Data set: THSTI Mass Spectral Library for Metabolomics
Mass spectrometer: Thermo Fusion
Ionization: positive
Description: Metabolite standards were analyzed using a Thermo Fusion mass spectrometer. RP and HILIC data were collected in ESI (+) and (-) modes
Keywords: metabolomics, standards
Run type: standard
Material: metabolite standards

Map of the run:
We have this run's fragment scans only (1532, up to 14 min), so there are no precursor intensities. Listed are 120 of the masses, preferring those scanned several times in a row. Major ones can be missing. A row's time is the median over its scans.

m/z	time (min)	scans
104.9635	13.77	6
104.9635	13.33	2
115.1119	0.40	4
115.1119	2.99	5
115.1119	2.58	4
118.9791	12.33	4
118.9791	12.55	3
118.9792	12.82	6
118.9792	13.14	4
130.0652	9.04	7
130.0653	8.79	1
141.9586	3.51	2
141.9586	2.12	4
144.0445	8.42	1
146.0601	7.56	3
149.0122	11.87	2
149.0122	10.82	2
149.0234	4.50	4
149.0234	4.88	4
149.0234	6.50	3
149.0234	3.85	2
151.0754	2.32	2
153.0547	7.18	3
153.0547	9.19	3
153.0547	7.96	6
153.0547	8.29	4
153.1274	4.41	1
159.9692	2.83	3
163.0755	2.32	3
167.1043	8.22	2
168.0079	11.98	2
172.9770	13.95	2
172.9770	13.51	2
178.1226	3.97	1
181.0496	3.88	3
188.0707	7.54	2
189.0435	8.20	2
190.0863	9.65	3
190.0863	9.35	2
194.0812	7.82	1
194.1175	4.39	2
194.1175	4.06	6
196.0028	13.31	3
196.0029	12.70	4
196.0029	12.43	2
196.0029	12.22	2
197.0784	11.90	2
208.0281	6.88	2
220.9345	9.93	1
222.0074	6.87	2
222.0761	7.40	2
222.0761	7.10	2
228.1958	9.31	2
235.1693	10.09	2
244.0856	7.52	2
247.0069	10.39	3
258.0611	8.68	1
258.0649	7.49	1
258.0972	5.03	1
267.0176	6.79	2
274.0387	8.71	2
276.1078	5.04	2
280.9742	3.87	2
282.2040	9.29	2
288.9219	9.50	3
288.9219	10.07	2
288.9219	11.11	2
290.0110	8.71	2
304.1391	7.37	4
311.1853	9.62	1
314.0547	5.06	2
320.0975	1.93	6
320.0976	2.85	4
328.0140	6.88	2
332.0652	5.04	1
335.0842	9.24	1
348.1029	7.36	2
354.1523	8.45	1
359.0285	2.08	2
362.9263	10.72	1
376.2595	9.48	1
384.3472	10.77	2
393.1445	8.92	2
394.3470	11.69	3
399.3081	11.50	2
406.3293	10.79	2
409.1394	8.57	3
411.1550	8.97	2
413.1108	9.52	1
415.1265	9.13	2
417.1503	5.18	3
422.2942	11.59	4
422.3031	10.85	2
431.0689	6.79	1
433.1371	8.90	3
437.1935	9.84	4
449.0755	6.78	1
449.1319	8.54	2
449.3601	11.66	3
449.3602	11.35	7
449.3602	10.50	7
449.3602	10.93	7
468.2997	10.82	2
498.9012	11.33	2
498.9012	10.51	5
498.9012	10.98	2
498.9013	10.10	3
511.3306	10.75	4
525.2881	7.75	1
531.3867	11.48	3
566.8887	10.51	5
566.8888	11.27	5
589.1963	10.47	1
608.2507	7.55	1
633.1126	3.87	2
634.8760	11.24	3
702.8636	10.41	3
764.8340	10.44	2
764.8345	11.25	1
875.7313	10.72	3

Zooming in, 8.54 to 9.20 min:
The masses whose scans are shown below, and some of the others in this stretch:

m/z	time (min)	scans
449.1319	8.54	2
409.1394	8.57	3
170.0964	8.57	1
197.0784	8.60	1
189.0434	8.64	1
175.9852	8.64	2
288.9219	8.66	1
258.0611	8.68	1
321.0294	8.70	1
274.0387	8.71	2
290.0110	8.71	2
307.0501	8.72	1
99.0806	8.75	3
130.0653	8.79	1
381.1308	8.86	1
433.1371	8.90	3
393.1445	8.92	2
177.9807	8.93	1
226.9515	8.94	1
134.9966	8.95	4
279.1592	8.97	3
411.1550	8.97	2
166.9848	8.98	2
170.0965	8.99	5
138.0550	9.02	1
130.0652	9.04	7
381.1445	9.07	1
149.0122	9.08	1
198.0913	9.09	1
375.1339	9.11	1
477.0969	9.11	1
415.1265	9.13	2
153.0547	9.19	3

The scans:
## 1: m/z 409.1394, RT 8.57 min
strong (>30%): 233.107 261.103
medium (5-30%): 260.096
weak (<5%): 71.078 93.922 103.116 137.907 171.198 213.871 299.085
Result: Mass differences fit C6H8O6 to 233.107. Ion C22H21N2O6+, likely [M+H]+ of C22H20N2O6; structure open.

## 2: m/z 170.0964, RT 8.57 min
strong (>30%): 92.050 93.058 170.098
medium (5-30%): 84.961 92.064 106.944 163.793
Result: Ion formula C12H12N+; adduct and structure open. Likely class: Benzene and substituted derivatives.

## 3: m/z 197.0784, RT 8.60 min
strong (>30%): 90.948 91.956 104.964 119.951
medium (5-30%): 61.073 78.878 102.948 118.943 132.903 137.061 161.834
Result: Likely inorganic or metal-containing ion.

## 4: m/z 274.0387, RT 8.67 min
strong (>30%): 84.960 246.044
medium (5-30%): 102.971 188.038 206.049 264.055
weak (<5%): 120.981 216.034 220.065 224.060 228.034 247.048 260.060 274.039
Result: Probably not a sample metabolite as such: calcium adduct ion, CaC12H12NO4+.

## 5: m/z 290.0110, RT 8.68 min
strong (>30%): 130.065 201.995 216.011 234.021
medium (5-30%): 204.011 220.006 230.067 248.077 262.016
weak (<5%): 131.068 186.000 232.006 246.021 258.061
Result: Mass differences fit CO to 262.016, C2H2O3 to 216.011, C3H2O3 to 204.011.

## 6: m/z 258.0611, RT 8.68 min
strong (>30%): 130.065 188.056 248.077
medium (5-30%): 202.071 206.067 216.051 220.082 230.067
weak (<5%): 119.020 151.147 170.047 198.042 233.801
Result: Mass differences fit CO to 230.067, C2H2O to 216.051.

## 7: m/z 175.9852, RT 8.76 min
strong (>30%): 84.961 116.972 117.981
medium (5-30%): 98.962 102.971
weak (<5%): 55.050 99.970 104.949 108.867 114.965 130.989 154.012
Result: Likely inorganic or metal-containing ion.

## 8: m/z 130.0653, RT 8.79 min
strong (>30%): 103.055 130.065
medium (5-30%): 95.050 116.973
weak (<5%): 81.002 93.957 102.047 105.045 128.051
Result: Ion formula C9H8N+; adduct and structure open.

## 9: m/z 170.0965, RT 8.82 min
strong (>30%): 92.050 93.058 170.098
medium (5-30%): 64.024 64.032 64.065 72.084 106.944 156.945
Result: Ion formula C12H12N+; adduct and structure open.

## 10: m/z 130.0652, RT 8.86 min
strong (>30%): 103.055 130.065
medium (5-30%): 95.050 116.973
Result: Ion formula C9H8N+; adduct and structure open.

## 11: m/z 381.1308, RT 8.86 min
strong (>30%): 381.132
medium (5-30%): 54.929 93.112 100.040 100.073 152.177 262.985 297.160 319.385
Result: Best ion formula, uncertain: C20H22NaO6+. This scan alone may not settle the call.

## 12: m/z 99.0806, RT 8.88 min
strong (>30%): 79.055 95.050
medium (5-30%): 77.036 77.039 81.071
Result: Mass differences fit H2O to 81.071. Ion C6H11O+, likely [M+H]+ of C6H10O; structure open.

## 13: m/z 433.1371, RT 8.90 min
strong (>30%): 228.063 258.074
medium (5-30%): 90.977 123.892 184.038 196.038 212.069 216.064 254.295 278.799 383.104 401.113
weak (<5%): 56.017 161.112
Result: Ion formula C22H22N2NaO6+; adduct and structure open. Another ion of the same compound would help confirm this.

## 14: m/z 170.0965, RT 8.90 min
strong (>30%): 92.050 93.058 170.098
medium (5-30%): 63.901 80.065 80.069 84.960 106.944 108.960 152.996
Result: Ion formula C12H12N+; adduct and structure open.

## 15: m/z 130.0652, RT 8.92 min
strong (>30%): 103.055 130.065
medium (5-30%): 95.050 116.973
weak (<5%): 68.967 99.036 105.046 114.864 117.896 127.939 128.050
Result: Ion formula C9H8N+; adduct and structure open.

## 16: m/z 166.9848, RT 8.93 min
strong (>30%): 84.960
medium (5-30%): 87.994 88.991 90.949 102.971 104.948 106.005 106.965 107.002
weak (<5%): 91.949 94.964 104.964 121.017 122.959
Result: Likely inorganic or metal-containing ion.

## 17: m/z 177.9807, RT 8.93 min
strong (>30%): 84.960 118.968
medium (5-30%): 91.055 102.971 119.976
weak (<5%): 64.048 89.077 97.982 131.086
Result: Likely inorganic or metal-containing ion.

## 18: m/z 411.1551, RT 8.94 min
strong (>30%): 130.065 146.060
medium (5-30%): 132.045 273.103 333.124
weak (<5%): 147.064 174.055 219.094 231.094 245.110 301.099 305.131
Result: Ion C22H23N2O6+, likely [M+H]+ of C22H22N2O6; structure open.

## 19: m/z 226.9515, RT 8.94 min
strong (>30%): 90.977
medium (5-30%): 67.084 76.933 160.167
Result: Likely salt cluster ion.

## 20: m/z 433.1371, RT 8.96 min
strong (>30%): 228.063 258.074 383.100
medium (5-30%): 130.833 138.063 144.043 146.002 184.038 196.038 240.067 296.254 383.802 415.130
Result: Appears at about the same time as scan 18, and the two masses fit one molecule, C22H22N2O6, as [M+H]+ there and [M+Na]+ here. So this ion is probably C22H22N2NaO6+.

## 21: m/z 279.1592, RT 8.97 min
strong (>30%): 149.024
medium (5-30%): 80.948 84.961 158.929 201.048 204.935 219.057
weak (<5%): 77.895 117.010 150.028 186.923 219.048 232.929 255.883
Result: Ion C16H23O4+, likely [M+H]+ of C16H22O4; structure open.

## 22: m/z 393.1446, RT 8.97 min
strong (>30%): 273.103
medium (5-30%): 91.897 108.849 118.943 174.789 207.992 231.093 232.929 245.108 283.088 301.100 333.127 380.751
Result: Ion formula C22H21N2O5+; adduct and structure open. Another ion of the same compound would help confirm this.

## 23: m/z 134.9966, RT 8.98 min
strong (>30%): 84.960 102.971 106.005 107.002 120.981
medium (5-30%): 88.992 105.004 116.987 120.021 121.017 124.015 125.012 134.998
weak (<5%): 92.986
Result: Probably not a sample metabolite as such: calcium adduct ion, CaC2H7O4+.

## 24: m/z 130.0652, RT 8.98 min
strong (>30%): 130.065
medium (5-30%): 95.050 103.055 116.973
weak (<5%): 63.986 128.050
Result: Mass differences fit HCN to 103.055. Ion formula C9H8N+; adduct and structure open.

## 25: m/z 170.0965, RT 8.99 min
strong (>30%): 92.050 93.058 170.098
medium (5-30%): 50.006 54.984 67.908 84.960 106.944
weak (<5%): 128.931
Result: Ion formula C12H12N+; adduct and structure open.

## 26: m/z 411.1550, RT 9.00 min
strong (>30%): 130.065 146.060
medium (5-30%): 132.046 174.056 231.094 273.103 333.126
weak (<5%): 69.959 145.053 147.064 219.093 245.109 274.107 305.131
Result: Ion C22H23N2O6+, likely [M+H]+ of C22H22N2O6; structure open.

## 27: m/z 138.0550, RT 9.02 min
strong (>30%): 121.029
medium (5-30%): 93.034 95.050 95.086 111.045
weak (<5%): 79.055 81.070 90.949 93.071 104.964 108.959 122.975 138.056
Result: Ion formula C7H8NO2+; adduct and structure open.

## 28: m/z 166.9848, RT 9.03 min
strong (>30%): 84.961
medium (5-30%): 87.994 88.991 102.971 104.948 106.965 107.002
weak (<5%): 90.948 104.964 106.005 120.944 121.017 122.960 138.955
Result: Likely inorganic or metal-containing ion.

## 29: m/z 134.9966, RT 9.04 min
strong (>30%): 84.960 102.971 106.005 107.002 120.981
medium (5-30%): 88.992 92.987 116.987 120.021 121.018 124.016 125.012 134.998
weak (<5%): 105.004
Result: Probably not a sample metabolite as such: calcium adduct ion, CaC2H7O4+.

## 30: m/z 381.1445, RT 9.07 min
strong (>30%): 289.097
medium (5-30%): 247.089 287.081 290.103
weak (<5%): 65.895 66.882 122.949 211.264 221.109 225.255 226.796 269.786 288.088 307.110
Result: Ion C21H21N2O5+, likely [M+H]+ of C21H20N2O5; structure open.

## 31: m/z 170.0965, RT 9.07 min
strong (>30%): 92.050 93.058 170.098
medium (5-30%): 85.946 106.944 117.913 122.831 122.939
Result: Ion formula C12H12N+; adduct and structure open. May be an in-source fragment.

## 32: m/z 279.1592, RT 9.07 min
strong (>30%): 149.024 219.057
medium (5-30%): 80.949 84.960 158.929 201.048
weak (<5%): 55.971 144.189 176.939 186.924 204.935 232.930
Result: Ion C16H23O4+, likely [M+H]+ of C16H22O4; structure open. Likely class: Benzene and substituted derivatives.

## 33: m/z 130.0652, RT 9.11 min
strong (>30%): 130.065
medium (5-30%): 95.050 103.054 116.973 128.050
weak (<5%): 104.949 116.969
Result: Mass differences fit HCN to 103.054. Ion formula C9H8N+; adduct and structure open.

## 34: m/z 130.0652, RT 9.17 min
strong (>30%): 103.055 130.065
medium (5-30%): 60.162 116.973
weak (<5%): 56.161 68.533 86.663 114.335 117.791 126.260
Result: Mass differences fit HCN to 103.055. Ion formula C9H8N+; adduct and structure open. This scan alone may not settle the call.

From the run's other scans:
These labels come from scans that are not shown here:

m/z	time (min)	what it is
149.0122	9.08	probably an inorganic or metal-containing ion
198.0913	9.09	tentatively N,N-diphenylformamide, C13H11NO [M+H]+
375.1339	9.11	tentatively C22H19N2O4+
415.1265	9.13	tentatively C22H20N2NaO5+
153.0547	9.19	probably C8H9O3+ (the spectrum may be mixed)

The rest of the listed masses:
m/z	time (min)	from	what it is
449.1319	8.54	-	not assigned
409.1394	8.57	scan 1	probably C22H20N2O6 [M+H]+
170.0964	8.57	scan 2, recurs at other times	C12H12N+ (perhaps background, or a peak's tail)
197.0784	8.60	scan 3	probably an inorganic or metal-containing ion
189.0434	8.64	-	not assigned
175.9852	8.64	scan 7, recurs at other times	probably an inorganic or metal-containing ion (perhaps background, or a peak's tail)
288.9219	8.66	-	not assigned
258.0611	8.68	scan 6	not assigned
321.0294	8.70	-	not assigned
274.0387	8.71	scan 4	probably a calcium adduct ion
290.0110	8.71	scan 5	not assigned
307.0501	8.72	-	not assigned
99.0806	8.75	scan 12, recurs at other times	probably C6H10O [M+H]+ (perhaps background, or a peak's tail)
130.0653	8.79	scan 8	C9H8N+
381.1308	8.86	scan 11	tentatively C20H22NaO6+
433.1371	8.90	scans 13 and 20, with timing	probably [M+Na]+ of the molecule that gives 411.1550 (C22H22N2O6)
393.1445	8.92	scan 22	probably C22H21N2O5+
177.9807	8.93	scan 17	probably an inorganic or metal-containing ion
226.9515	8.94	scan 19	probably a salt cluster ion
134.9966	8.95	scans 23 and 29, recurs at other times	probably a calcium adduct ion (perhaps background, or a peak's tail)
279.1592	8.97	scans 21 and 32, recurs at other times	probably C16H22O4 [M+H]+ (perhaps background, or a peak's tail)
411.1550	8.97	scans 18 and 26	probably C22H22N2O6 [M+H]+
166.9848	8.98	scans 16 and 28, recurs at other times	probably an inorganic or metal-containing ion (perhaps background, or a peak's tail)
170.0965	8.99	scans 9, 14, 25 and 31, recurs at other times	C12H12N+ (perhaps background, or a peak's tail)
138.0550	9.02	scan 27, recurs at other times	C7H8NO2+ (perhaps background, or a peak's tail)
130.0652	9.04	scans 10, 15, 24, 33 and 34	C9H8N+
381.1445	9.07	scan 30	probably C21H20N2O5 [M+H]+
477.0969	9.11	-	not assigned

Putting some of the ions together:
- At 8.97 min, 2 masses probably come from one molecule, C22H22N2O6: 411.1550 [M+H]+ and 433.1371 [M+Na]+.